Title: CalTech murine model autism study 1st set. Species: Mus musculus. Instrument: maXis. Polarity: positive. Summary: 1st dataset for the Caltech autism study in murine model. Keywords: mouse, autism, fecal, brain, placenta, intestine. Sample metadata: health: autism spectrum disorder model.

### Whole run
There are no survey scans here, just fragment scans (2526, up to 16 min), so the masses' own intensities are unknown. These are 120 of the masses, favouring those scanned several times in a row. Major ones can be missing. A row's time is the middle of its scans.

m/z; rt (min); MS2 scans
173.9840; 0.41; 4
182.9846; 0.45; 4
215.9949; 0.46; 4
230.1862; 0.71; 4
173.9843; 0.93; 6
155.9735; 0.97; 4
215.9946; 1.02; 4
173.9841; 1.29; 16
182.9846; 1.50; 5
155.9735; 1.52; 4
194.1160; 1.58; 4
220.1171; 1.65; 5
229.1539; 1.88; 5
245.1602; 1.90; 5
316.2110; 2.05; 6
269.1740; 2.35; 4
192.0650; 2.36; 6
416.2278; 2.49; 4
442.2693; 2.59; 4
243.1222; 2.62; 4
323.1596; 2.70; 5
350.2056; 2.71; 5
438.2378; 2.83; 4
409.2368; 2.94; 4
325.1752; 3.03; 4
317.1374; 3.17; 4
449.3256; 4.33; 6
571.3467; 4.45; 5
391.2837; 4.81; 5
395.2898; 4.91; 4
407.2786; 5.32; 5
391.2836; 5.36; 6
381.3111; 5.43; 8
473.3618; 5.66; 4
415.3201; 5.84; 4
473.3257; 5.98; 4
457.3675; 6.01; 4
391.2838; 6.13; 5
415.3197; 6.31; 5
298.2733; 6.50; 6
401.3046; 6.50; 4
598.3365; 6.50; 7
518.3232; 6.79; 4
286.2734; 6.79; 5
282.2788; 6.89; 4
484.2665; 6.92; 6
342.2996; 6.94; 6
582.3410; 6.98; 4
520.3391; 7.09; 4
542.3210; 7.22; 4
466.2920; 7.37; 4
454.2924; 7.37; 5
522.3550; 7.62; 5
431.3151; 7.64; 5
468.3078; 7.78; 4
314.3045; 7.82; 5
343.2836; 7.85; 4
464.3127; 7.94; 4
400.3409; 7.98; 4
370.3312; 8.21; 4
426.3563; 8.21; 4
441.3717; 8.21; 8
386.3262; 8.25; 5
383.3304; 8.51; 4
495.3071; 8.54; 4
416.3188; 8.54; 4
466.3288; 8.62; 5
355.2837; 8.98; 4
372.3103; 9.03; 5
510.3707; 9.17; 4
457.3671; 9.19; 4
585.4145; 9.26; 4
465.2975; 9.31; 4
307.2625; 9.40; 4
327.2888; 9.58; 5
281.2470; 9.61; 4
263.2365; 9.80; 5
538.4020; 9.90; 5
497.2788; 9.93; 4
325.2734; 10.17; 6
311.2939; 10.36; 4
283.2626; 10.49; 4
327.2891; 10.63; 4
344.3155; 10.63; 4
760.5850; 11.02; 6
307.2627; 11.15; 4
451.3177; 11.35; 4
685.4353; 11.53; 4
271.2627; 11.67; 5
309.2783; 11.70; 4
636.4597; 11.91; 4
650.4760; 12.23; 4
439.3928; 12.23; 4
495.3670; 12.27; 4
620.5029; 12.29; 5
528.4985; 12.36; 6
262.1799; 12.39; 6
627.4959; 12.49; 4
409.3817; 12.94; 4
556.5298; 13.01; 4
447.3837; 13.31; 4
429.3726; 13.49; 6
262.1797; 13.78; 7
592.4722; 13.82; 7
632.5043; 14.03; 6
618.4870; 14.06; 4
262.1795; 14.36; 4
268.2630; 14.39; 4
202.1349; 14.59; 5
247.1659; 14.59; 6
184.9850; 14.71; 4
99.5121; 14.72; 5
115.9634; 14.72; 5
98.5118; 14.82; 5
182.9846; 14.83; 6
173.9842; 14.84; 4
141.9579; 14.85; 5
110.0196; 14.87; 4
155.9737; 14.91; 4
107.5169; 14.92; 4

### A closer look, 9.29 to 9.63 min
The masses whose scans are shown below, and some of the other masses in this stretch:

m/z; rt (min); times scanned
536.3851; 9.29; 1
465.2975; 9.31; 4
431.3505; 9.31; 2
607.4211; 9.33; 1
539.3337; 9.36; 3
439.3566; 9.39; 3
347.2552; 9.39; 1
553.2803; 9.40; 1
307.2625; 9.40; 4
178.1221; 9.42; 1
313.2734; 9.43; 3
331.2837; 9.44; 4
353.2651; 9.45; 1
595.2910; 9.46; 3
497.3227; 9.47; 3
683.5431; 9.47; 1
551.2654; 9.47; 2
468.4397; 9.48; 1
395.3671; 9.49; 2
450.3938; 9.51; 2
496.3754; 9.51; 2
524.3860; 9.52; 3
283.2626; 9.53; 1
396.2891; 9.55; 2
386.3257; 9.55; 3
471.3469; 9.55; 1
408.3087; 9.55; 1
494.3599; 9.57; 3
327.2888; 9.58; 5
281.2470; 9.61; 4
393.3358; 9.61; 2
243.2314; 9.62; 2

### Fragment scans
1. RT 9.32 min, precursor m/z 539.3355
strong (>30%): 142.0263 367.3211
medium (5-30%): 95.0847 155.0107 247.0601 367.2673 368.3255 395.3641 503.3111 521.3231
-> Probably LPG 20:1, C26H51O9P, as [M+H]+.

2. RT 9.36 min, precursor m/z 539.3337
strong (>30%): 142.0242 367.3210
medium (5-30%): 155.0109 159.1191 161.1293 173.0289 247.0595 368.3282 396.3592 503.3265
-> Probably LPG 20:1, C26H51O9P, as [M+H]+.

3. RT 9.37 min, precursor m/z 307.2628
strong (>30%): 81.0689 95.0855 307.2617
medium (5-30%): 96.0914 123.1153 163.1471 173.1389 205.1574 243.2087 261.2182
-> Composition C20H35O2+; not identified further.

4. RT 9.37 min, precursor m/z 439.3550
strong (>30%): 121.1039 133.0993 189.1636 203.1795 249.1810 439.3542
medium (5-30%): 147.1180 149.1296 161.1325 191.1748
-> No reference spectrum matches. No formula scored well. By mass alone: 161.1325 C12H17+.

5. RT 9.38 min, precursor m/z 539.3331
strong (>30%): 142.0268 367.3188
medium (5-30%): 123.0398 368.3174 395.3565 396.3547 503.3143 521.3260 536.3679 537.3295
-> A weak lead: LPG 20:1, C26H51O9P, [M+H]+. A better scan would help confirm this.

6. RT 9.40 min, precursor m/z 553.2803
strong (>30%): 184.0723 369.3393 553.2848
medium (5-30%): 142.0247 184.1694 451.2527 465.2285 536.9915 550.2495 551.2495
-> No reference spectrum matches. No formula scored well.

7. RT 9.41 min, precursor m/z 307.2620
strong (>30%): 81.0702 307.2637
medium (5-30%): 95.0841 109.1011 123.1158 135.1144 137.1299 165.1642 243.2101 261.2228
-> Fragment formulas: 243.2101 C18H27+, 165.1642 C12H21+, 123.1158 C9H15+, 109.1011 C8H13+, 81.0702 C6H9+. A weak lead: FA 18:3 ethyl ester, C20H34O2, [M+H]+.

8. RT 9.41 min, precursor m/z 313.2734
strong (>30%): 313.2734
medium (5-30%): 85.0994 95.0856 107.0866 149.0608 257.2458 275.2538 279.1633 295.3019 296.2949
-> Ion formula probably C19H37O3+.

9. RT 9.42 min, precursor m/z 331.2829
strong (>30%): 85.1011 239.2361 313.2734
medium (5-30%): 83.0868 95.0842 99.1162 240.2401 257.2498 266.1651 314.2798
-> Composition C19H39O4+; not identified further.

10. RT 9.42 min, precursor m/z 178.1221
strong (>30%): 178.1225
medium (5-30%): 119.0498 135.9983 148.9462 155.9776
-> Ion formula probably C11H16NO+.

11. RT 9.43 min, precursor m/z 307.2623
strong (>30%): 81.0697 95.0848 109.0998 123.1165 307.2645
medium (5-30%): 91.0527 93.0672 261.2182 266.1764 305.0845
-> Composition C20H35O2+; not identified further. Some main peaks are unassigned, so the spectrum may be mixed.

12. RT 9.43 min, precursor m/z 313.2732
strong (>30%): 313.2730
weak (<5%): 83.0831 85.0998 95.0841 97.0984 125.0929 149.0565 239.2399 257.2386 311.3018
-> Ion C19H37O3+, likely [M+H]+ of C19H36O3; structure open.

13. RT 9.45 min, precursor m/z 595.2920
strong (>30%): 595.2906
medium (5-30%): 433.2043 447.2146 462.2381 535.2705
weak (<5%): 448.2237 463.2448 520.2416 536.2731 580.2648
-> Ion formula probably C35H39N4O5+.

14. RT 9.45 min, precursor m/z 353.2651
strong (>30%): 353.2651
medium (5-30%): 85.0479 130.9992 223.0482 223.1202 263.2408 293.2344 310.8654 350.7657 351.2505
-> Composition C19H38NaO4+; not identified further. This ion alone may not settle the call.

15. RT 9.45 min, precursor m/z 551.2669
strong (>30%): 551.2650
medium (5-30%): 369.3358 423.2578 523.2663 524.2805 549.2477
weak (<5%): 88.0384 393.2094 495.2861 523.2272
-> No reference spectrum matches. No formula scored well. By mass alone: 88.0384 C3H6NO2+.

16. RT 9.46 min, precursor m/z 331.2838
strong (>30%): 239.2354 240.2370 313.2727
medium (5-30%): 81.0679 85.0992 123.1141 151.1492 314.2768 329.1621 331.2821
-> Fragments: 313.2727 C19H37O3+, 239.2354 C16H31O+. A weak lead: MG 16:0, C19H38O4, [M+H]+.

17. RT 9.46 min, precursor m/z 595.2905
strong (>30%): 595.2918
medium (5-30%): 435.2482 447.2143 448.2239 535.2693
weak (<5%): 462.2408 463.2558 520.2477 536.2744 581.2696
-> Fragment formulas: 535.2693 C33H35N4O3+, 520.2477 C34H34NO4+, 463.2558 C28H35N2O4+, 462.2408 C32H32NO2+, 447.2143 C28H31O5+. Ion formula probably C35H39N4O5+. Class: Tetrapyrroles and derivatives.

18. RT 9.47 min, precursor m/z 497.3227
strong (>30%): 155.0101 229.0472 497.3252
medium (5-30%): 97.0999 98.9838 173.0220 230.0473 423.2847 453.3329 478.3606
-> Probably LPG O-18:1, C24H49O8P, as [M+H]+.

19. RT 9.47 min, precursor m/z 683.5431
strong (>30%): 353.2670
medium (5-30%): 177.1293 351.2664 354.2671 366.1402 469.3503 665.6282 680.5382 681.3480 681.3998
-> Elutes with scan 16, and together they fit one molecule, C19H38O4, as [M+H]+ there and [2M+Na]+ here. A weak lead: MG 16:0, C19H38O4, [2M+Na]+. This ion alone may not settle the call.

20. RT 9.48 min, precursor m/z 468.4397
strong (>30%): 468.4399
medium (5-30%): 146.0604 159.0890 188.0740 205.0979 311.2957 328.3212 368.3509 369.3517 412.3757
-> Ion formula probably C29H58NO3+.

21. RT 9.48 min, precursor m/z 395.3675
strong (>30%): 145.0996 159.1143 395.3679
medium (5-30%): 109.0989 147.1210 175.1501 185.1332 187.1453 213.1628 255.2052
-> Ion formula probably C29H47+.

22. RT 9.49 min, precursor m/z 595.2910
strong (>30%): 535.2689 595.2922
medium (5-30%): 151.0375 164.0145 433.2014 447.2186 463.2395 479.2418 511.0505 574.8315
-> Assigned product ions: 535.2689 C33H35N4O3+, 479.2418 C30H31N4O2+, 463.2395 C31H31N2O2+. Ion formula probably C35H39N4O5+.

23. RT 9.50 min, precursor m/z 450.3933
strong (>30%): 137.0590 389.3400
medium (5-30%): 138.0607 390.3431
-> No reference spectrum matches. Ranked ion formulas (unconfirmed): C28H52NO3+, score 0.60. Top candidate: [M+H]+ of C28H51NO3. If C28H52NO3+: assigned product ions: 389.3400 C26H45O2+, 137.0590 C8H9O2+.

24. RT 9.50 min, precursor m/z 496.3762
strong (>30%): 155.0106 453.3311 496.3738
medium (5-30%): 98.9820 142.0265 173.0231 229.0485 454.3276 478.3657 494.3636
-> A weak lead: LPE O-20:0, C25H54NO6P, [M+H]+.

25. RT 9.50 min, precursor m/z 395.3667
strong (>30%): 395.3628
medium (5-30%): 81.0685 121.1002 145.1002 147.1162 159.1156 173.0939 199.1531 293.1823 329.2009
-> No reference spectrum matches. Ranked ion formulas (unconfirmed): C29H47+, score 0.31. By mass alone: 159.1156 C12H15+, 147.1162 C11H15+, 145.1002 C11H13+, 121.1002 C9H13+.

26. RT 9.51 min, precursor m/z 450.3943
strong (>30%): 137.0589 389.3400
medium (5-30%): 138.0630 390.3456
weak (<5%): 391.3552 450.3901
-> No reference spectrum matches. Ranked ion formulas (unconfirmed): C28H52NO3+, score 0.84. Top candidate: [M+H]+ of C28H51NO3. If C28H52NO3+: assigned product ions: 391.3552 C26H47O2+, 389.3400 C26H45O2+, 137.0589 C8H9O2+.

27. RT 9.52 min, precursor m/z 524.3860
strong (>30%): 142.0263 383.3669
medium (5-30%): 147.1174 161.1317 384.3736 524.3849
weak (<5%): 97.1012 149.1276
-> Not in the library, but it fragments like a known compound (CC(C)CCCC(C)C1CCC2C3CC=C4CC(OP(=O)(O)OCCN)CCC4(C)C3CCC12C) offset by +14.0157 = +CH2. So [M+H]+ of C30H54NO4P. The formula is firmer than the structure.

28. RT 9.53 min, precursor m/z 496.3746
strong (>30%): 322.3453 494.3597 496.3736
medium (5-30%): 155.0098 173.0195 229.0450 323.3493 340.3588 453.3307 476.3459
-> Composition C25H55NO6P+; not identified further.

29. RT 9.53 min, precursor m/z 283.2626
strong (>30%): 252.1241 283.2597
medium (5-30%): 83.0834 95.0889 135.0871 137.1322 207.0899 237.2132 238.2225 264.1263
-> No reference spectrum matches. No formula scored well. By mass alone: 137.1322 C10H17+.

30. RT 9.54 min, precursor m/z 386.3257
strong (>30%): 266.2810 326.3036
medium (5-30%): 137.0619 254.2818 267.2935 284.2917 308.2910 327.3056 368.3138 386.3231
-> Ion formula probably C22H44NO4+. A better scan would help confirm this.

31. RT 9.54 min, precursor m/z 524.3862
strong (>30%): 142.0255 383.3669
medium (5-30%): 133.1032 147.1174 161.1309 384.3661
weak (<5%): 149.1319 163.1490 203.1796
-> Ion C30H55NO4P+, likely [M+H]+ of C30H54NO4P; structure open. Class: Steroids and steroid derivatives.
Ranked candidates for C30H54NO4P [M+H]+: CC(C)C(C)CCC(C)C1CCC2C3CC=C4CC(OP(=O)(O)OCCN)CCC4(C)C3CCC12C (in silico): 15%; not listed: 85%

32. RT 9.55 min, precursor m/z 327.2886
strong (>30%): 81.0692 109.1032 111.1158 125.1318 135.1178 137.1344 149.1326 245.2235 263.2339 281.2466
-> Assigned product ions: 281.2466 C18H33O2+, 111.1158 C8H15+, 81.0692 C6H9+. Composition C20H39O3+; not identified further. Some main peaks are unassigned, so the spectrum may be mixed.

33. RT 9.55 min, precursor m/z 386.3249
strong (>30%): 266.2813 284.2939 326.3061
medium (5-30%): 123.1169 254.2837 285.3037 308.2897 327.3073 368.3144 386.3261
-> Ion formula probably C22H44NO4+. A better scan would help confirm this.

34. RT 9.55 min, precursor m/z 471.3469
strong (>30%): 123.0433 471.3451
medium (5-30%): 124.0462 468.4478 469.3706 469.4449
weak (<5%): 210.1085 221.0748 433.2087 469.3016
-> Ion formula probably C30H47O4+.

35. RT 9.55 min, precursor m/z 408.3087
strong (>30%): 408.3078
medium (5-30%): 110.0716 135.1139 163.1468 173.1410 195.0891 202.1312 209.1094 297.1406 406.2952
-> Ion formula probably C22H43NNaO4+. This ion alone may not settle the call.

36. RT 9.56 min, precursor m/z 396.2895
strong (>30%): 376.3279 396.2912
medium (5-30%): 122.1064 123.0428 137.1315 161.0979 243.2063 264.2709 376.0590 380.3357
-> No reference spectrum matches. No formula scored well. By mass alone: 137.1315 C10H17+.

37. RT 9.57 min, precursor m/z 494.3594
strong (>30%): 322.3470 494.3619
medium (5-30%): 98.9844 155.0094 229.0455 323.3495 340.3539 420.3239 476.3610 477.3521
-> Fragment formulas: 420.3239 C22H47NO4P+, 322.3470 C22H44N+, 155.0094 C3H8O5P+, 98.9844 H4O4P+. Probably LPE O-20:1, C25H52NO6P, as [M+H]+.

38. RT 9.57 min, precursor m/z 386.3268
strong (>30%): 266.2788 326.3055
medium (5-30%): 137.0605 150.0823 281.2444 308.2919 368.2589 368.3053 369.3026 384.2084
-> Ion formula probably C22H44NO4+.

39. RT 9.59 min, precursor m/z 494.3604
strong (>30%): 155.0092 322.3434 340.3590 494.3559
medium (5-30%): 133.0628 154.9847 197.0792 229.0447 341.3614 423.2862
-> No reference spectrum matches. No formula scored well.

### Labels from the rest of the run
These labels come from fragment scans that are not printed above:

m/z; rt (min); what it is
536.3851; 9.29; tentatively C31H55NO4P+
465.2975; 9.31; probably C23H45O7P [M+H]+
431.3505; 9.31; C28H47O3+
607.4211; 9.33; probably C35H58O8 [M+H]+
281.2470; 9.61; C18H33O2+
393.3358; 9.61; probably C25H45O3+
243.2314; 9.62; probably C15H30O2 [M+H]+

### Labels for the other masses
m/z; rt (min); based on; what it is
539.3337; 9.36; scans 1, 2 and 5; likely LPG 20:1, C26H51O9P [M+H]+
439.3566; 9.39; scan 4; unassigned
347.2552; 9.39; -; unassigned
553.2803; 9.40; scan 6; unassigned
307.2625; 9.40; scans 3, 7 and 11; tentatively FA 18:3 ethyl ester, C20H34O2 [M+H]+
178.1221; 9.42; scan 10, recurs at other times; tentatively C11H16NO+ (perhaps background, or a peak's tail)
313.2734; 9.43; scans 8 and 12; probably C19H36O3 [M+H]+
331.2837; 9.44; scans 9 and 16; tentatively MG 16:0, C19H38O4 [M+H]+
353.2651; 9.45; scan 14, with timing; probably [M+Na]+ of the molecule that gives 331.2837 (tentatively MG 16:0)
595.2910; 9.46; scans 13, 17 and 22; tentatively C35H39N4O5+
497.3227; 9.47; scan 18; likely LPG O-18:1, C24H49O8P [M+H]+
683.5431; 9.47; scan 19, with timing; probably [2M+Na]+ of the molecule that gives 331.2837 (tentatively MG 16:0)
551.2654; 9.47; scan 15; unassigned
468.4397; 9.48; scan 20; tentatively C29H58NO3+
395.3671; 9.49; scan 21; tentatively C29H47+
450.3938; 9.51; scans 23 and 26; unassigned
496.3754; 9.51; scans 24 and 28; tentatively LPE O-20:0, C25H54NO6P [M+H]+
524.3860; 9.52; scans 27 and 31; probably C30H54NO4P [M+H]+
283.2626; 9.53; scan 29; unassigned
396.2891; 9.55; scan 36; unassigned
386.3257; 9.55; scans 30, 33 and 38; tentatively C22H44NO4+
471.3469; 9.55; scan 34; tentatively C30H47O4+
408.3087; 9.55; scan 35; tentatively C22H43NNaO4+
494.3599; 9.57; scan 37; likely LPE O-20:1, C25H52NO6P [M+H]+
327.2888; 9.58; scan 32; probably C20H39O3+ (the spectrum may be mixed)

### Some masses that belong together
- At 9.44 min, 3 masses probably come from one molecule, tentatively MG 16:0 (C19H38O4): 331.2837 [M+H]+, 353.2651 [M+Na]+ and 683.5431 [2M+Na]+.